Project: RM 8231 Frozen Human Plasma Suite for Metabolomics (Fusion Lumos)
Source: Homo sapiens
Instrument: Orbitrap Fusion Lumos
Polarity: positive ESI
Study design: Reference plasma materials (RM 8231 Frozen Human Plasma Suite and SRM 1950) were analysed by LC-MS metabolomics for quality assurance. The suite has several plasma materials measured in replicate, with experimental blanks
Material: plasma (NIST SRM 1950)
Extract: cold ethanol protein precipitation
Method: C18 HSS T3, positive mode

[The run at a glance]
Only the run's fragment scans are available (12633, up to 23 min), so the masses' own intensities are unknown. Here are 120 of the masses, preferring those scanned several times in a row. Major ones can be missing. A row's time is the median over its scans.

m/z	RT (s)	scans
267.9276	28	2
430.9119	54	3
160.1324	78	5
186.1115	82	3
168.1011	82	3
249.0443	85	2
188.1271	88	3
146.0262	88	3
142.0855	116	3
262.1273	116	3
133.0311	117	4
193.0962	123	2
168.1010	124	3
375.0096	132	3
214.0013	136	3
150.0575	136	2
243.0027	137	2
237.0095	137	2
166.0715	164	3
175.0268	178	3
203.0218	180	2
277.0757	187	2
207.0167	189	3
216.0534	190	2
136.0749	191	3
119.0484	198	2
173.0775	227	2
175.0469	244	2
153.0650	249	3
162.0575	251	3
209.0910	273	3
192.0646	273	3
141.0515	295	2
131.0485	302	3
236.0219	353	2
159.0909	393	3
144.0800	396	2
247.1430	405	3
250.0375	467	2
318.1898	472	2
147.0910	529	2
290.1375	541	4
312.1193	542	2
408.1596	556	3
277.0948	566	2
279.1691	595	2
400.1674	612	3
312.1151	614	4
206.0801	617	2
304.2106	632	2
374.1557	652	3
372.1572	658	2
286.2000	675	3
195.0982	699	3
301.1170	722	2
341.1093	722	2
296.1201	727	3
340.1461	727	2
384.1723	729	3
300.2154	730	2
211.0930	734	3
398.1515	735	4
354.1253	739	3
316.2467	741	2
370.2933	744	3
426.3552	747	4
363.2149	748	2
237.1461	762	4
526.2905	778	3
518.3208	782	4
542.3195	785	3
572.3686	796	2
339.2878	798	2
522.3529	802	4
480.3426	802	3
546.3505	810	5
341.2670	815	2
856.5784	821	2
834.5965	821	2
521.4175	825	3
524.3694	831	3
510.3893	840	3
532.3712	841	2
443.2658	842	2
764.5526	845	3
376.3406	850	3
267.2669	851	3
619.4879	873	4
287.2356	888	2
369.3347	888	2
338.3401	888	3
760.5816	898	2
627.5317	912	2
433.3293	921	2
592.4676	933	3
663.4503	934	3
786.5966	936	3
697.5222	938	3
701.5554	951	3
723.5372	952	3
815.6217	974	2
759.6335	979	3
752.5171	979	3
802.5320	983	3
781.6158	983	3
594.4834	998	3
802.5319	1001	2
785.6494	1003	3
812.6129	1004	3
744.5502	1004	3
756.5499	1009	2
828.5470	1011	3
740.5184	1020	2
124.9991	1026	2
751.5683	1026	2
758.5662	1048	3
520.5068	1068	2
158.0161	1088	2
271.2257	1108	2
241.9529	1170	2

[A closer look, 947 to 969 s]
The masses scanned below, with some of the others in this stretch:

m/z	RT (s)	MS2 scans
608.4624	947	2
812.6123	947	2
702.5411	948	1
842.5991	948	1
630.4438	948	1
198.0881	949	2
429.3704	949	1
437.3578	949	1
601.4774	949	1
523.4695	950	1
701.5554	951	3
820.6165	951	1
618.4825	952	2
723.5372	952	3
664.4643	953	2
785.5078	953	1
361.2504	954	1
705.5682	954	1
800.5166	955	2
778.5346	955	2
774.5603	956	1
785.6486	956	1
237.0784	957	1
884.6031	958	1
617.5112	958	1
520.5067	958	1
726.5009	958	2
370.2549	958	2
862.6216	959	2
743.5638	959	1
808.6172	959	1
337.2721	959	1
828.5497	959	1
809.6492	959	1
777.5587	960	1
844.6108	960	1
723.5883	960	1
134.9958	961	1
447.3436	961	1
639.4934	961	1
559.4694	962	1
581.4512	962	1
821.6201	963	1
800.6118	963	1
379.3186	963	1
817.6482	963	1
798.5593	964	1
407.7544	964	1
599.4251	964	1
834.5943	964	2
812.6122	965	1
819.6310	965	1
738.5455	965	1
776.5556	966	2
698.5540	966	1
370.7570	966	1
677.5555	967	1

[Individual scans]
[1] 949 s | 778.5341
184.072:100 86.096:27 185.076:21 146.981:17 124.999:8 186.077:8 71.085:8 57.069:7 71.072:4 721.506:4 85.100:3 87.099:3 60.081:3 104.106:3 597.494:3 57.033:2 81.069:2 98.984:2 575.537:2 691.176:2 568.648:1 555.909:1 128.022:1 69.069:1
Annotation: C44H77NO8P+; most likely C44H76NO8P as [M+H]+. No structure assigned. Likely class: Glycerophospholipids.
Peak formulas, by exact mass: 184.072 = C5H15NO4P+ | 124.999 = C2H6O4P+ | 86.096 = C5H12N+ | 71.085 = C5H11+ | 57.069 = C4H9+

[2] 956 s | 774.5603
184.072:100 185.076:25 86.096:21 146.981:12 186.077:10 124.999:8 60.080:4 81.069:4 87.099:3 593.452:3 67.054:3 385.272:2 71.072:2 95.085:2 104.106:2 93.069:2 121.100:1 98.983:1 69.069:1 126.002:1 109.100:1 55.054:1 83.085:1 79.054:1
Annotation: The ion is C42H81NO9P+. Likely class: Glycerophospholipids.
Peak formulas, by exact mass: 184.072 = C5H15NO4P+ | 124.999 = C2H6O4P+ | 86.096 = C5H12N+ | 60.080 = C3H10N+

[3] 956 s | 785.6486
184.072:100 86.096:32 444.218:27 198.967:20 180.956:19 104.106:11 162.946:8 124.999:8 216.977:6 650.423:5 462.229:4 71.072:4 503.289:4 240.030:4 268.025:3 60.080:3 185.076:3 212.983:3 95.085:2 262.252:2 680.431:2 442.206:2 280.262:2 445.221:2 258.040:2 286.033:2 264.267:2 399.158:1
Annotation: [M+H]+ of SM 40:2;O2, C45H89N2O6P (rule-based lipid annotation).
Peak formulas, by exact mass: 184.072 = C5H15NO4P+ | 124.999 = C2H6O4P+ | 104.106 = C5H14NO+ | 86.096 = C5H12N+

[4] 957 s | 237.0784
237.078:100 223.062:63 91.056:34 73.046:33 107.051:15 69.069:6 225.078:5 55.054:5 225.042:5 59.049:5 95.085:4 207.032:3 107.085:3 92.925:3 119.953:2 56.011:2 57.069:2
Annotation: Likely siloxane background ion.

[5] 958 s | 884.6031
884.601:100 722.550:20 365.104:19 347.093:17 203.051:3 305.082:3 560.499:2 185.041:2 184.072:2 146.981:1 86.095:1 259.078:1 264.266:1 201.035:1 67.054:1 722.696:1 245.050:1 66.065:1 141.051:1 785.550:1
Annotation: Lipid Hex2Cer 34:1;O2 (C46H87NO13, [M+Na]+); chains and positions are not fixed.
Peak formulas, by exact mass: 884.601 = C46H87NNaO13+ (precursor) | 305.082 = C10H18NaO9+ | 264.266 = C18H34N+ | 203.051 = C6H12NaO6+ | 201.035 = C6H10NaO6+ | 185.041 = C6H10NaO5+ | 86.095 = C5H12N+

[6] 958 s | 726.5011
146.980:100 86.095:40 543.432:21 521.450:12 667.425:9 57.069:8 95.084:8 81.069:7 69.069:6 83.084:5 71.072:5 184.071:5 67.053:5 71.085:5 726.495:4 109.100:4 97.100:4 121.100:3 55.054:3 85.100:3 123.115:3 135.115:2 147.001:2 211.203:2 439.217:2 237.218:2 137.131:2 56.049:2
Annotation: Lipid PC 30:1 (C38H74NO8P, [M+Na]+); chains and positions are not fixed.
Peak formulas, by exact mass: 726.495 = C38H74NNaO8P+ (precursor) | 667.425 = C35H65NaO8P+ | 543.432 = C33H60NaO4+ | 521.450 = C31H62NaO4+ | 146.980 = C2H5NaO4P+ | 109.100 = C8H13+ | 95.084 = C7H11+ | 86.095 = C5H12N+ | 83.084 = C6H11+ | 81.069 = C6H9+ | 71.085 = C5H11+ | 69.069 = C5H9+ | 67.053 = C5H7+ | 57.069 = C4H9+

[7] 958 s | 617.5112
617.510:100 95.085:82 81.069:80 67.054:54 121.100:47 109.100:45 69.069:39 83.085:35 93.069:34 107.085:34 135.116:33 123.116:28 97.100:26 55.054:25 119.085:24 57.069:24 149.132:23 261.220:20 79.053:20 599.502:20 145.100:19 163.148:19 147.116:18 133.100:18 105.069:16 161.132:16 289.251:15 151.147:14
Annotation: Ion formula probably C39H69O5+.
Peak formulas, by exact mass: 617.510 = C39H69O5+ (precursor) | 289.251 = C20H33O+ | 261.220 = C18H29O+ | 163.148 = C12H19+ | 161.132 = C12H17+ | 151.147 = C11H19+ | 149.132 = C11H17+ | 147.116 = C11H15+ | 145.100 = C11H13+ | 135.116 = C10H15+ | 133.100 = C10H13+ | 123.116 = C9H15+ | 121.100 = C9H13+ | 119.085 = C9H11+ | 109.100 = C8H13+ | 107.085 = C8H11+ | 105.069 = C8H9+ | 97.100 = C7H13+ | 95.085 = C7H11+ | 93.069 = C7H9+ | 83.085 = C6H11+ | 81.069 = C6H9+ | 79.053 = C6H7+ | 69.069 = C5H9+ | 67.054 = C5H7+ | 57.069 = C4H9+ | 55.054 = C4H7+

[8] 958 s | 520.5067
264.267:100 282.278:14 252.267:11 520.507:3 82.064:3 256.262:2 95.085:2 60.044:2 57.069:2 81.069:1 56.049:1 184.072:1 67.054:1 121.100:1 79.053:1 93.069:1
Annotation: [M+H-H2O]+ of Cer 18:1;O2/16:0, C34H67NO3 (rule-based lipid annotation).
Peak formulas, by exact mass: 520.507 = C34H66NO2+ (precursor) | 282.278 = C18H36NO+ | 264.267 = C18H34N+ | 252.267 = C17H34N+

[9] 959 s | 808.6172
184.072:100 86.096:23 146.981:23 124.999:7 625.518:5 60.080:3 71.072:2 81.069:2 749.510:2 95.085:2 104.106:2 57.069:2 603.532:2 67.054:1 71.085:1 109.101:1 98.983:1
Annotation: Ion formula probably C47H87NO7P+.
Peak formulas, by exact mass: 184.072 = C5H15NO4P+ | 124.999 = C2H6O4P+ | 86.096 = C5H12N+

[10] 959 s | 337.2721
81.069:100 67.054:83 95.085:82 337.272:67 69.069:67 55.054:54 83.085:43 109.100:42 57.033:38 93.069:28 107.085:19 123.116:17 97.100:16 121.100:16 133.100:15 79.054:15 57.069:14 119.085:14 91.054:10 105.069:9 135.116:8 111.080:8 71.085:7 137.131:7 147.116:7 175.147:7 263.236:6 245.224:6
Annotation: The ion is C21H37O3+. Possibly formed in the source.
Peak formulas, by exact mass: 337.272 = C21H37O3+ (precursor) | 245.224 = C18H29+ | 175.147 = C13H19+ | 147.116 = C11H15+ | 137.131 = C10H17+ | 135.116 = C10H15+ | 133.100 = C10H13+ | 123.116 = C9H15+ | 121.100 = C9H13+ | 119.085 = C9H11+ | 111.080 = C7H11O+ | 109.100 = C8H13+ | 107.085 = C8H11+ | 105.069 = C8H9+ | 97.100 = C7H13+ | 95.085 = C7H11+ | 93.069 = C7H9+ | 91.054 = C7H7+ | 83.085 = C6H11+ | 81.069 = C6H9+ | 79.054 = C6H7+ | 71.085 = C5H11+ | 69.069 = C5H9+ | 67.054 = C5H7+ | 57.069 = C4H9+ | 57.033 = C3H5O+ | 55.054 = C4H7+

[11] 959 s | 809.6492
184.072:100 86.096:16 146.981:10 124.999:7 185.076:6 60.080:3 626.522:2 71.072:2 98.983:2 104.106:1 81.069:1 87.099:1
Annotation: Probably SM 42:4;O2, C47H89N2O6P, as [M+H]+. This ion alone may not settle the call.
Peak formulas, by exact mass: 184.072 = C5H15NO4P+ | 124.999 = C2H6O4P+ | 86.096 = C5H12N+

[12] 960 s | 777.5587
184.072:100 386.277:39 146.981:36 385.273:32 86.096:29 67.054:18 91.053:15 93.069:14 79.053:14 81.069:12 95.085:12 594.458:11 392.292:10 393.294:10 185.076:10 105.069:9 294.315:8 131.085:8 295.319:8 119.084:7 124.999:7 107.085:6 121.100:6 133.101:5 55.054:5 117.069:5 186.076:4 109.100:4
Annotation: Ion formula probably C45H79NO7P+. Likely class: Glycerophospholipids. The selected precursor is its M+1 isotope peak.

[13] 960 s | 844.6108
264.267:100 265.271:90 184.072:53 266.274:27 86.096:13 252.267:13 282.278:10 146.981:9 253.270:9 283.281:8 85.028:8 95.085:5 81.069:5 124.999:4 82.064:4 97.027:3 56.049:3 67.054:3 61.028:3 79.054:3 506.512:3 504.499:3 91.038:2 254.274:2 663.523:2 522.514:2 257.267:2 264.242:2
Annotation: Low-mass fragments fit 95.085 C7H11+, 86.096 C5H12N+, 85.028 C4H5O2+.

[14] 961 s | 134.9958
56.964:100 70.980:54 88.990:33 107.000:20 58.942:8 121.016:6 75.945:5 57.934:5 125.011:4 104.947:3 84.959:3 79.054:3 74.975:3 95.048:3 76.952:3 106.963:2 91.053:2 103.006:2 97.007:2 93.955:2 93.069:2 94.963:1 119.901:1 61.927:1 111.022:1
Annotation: Likely calcium adduct ion: CaC2H7O4+.

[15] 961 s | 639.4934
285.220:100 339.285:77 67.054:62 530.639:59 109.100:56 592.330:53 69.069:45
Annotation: Ion formula probably C39H68NaO5+. This ion alone may not settle the call.
Peak formulas, by exact mass: 339.285 = C19H40NaO3+ | 109.100 = C8H13+ | 69.069 = C5H9+ | 67.054 = C5H7+

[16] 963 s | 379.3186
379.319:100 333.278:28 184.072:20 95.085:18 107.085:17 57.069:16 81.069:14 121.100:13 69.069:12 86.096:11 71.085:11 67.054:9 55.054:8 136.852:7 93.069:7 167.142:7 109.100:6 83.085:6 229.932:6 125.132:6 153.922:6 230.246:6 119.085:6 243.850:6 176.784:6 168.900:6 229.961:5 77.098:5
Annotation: Low-mass fragments fit 167.142 C11H19O+, 125.132 C9H17+, 121.100 C9H13+, 109.100 C8H13+, 107.085 C8H11+, 95.085 C7H11+, 93.069 C7H9+, 86.096 C5H12N+, 83.085 C6H11+, 81.069 C6H9+, 71.085 C5H11+, 69.069 C5H9+, 67.054 C5H7+, 57.069 C4H9+, 55.054 C4H7+.

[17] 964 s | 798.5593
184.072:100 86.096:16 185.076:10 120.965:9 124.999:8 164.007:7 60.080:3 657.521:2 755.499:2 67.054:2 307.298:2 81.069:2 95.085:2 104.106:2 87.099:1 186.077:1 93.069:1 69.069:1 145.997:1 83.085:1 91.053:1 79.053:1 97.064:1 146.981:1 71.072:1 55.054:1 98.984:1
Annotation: Lipid PC 36:4;O (C44H80NO9P, [M+H]+); chains and positions are not fixed.
Peak formulas, by exact mass: 184.072 = C5H15NO4P+ | 124.999 = C2H6O4P+ | 86.096 = C5H12N+

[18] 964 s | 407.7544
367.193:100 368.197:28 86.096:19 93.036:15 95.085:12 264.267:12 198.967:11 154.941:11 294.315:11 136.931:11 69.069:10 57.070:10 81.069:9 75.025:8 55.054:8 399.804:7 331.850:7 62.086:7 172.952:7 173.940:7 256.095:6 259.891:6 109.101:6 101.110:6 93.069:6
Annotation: Low-mass fragments fit 95.085 C7H11+, 93.069 C7H9+, 86.096 C5H12N+, 81.069 C6H9+, 69.069 C5H9+, 57.070 C4H9+, 55.054 C4H7+.

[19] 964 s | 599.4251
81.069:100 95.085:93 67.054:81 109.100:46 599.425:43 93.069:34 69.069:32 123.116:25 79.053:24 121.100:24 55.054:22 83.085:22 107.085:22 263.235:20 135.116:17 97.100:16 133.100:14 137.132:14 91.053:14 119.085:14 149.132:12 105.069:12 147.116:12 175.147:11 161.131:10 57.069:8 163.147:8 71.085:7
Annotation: [M+Na]+ of C35H60O6; a weak lead is Daucosterol, CCC(CCC(C)C1CCC2C3CC=C4CC(OC5OC(CO)C(O)C(O)C5O)CCC4(C)C3CCC12C)C(C)C or something close to it.
Peak formulas, by exact mass: 599.425 = C35H60NaO6+ (precursor) | 263.235 = C18H31O+ | 175.147 = C13H19+ | 163.147 = C12H19+ | 161.131 = C12H17+ | 149.132 = C11H17+ | 147.116 = C11H15+ | 137.132 = C10H17+ | 135.116 = C10H15+ | 133.100 = C10H13+ | 123.116 = C9H15+ | 121.100 = C9H13+ | 119.085 = C9H11+ | 109.100 = C8H13+ | 107.085 = C8H11+ | 105.069 = C8H9+ | 97.100 = C7H13+ | 95.085 = C7H11+ | 93.069 = C7H9+ | 91.053 = C7H7+ | 83.085 = C6H11+ | 81.069 = C6H9+ | 79.053 = C6H7+ | 71.085 = C5H11+ | 69.069 = C5H9+ | 67.054 = C5H7+ | 57.069 = C4H9+ | 55.054 = C4H7+
Structure candidates for C35H60O6 [M+Na]+, most likely first: 0.26 Daucosterol, CCC(CCC(C)C1CCC2C3CC=C4CC(OC5OC(CO)C(O)C(O)C5O)CCC4(C)C3CCC12C)C(C)C | 0.74 something else

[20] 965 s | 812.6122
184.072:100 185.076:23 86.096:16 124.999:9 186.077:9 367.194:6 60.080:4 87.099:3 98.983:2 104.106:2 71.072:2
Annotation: Level 3: PC 38:3 | C46H86NO8P | [M+H]+.
Peak formulas, by exact mass: 184.072 = C5H15NO4P+ | 124.999 = C2H6O4P+ | 86.096 = C5H12N+

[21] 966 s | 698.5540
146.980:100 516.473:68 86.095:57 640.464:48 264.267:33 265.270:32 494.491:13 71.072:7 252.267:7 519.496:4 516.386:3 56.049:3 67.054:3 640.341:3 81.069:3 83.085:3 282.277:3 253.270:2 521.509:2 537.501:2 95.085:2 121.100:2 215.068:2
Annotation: Level 3: HexCer 18:1;O2/16:1 | C40H75NO8 | [M+H]+.
Peak formulas, by exact mass: 516.473 = C34H62NO2+ | 494.491 = C32H64NO2+ | 264.267 = C18H34N+ | 252.267 = C17H34N+

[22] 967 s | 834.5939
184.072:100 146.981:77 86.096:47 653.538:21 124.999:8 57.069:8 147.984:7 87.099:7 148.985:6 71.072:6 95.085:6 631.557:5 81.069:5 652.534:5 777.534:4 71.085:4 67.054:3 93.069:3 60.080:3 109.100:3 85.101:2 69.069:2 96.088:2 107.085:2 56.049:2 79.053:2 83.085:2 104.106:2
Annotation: Elutes with scan 20, and the two masses fit one molecule, C46H86NO8P, as [M+H]+ there and [M+Na]+ here. Going by this scan only: Lipid PC 40:6 (C48H84NO8P, [M+H]+); chains and positions are not fixed.
Peak formulas, by exact mass: 184.072 = C5H15NO4P+ | 124.999 = C2H6O4P+ | 95.085 = C7H11+ | 86.096 = C5H12N+ | 81.069 = C6H9+ | 71.085 = C5H11+ | 57.069 = C4H9+

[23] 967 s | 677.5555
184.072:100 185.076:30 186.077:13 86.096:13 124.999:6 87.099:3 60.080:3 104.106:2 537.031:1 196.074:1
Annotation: [M+H]+ of SM 32:0;O2, C37H77N2O6P (rule-based lipid annotation).
Peak formulas, by exact mass: 184.072 = C5H15NO4P+ | 124.999 = C2H6O4P+ | 86.096 = C5H12N+

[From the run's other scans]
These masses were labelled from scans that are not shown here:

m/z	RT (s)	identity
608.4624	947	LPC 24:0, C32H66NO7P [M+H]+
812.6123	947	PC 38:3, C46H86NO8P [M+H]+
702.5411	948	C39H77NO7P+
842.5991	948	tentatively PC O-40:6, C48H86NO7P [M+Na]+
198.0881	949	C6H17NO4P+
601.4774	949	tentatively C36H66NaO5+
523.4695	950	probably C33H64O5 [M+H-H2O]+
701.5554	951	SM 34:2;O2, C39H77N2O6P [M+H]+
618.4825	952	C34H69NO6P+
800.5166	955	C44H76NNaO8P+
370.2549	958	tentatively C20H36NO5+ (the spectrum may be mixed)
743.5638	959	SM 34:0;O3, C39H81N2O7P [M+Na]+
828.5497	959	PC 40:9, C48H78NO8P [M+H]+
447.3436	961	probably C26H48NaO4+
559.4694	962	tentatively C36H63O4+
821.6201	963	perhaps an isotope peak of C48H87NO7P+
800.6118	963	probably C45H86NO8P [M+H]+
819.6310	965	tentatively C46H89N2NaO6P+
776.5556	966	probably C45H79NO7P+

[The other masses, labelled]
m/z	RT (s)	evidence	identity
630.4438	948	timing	probably [M+Na]+ of the molecule that gives 608.4624 (LPC 24:0)
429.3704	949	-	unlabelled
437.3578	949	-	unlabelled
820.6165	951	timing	probably [M+H]+ of the molecule that gives 842.5991 (tentatively PC O-40:6)
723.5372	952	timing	probably [M+Na]+ of the molecule that gives 701.5554 (SM 34:2;O2)
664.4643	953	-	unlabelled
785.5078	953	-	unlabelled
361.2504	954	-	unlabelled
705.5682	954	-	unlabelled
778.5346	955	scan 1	probably C44H76NO8P [M+H]+
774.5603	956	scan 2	C42H81NO9P+
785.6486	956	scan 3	SM 40:2;O2, C45H89N2O6P [M+H]+
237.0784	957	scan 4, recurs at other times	probably a siloxane background ion (perhaps background, or a peak's tail)
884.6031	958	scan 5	Hex2Cer 34:1;O2, C46H87NO13 [M+Na]+
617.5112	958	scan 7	tentatively C39H69O5+
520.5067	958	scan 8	Cer 18:1;O2/16:0, C34H67NO3 [M+H-H2O]+
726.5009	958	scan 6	PC 30:1, C38H74NO8P [M+Na]+
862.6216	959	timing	probably [M+H]+ of the molecule that gives 884.6031 (Hex2Cer 34:1;O2)
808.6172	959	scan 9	tentatively C47H87NO7P+
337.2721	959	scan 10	C21H37O3+
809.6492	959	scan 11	likely SM 42:4;O2, C47H89N2O6P [M+H]+
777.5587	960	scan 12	perhaps an isotope peak of C45H79NO7P+
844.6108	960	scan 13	unlabelled
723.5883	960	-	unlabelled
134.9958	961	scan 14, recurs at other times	probably a calcium adduct ion (perhaps background, or a peak's tail)
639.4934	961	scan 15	tentatively C39H68NaO5+
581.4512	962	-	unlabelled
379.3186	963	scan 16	unlabelled
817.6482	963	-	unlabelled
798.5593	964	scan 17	PC 36:4;O, C44H80NO9P [M+H]+
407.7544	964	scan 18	unlabelled
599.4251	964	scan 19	tentatively Daucosterol or an isomer, C35H60O6 [M+Na]+
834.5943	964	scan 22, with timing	PC 40:6, C48H84NO8P [M+H]+, though it may just be [M+Na]+ of the molecule that gives 812.6122 (PC 38:3)
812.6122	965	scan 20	PC 38:3, C46H86NO8P [M+H]+
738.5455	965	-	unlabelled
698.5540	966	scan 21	HexCer 18:1;O2/16:1, C40H75NO8 [M+H]+
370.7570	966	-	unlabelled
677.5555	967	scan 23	SM 32:0;O2, C37H77N2O6P [M+H]+

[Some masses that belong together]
- At 947 s, 2 masses probably come from one molecule, LPC 24:0 (C32H66NO7P): 608.4624 [M+H]+ and 630.4438 [M+Na]+.
- At 948 s, 2 masses probably come from one molecule, tentatively PC O-40:6 (C48H86NO7P): 842.5991 [M+Na]+ and 820.6165 [M+H]+.
- At 951 s, 2 masses probably come from one molecule, SM 34:2;O2 (C39H77N2O6P): 701.5554 [M+H]+ and 723.5372 [M+Na]+.
- At 958 s, 2 masses probably come from one molecule, Hex2Cer 34:1;O2 (C46H87NO13): 884.6031 [M+Na]+ and 862.6216 [M+H]+.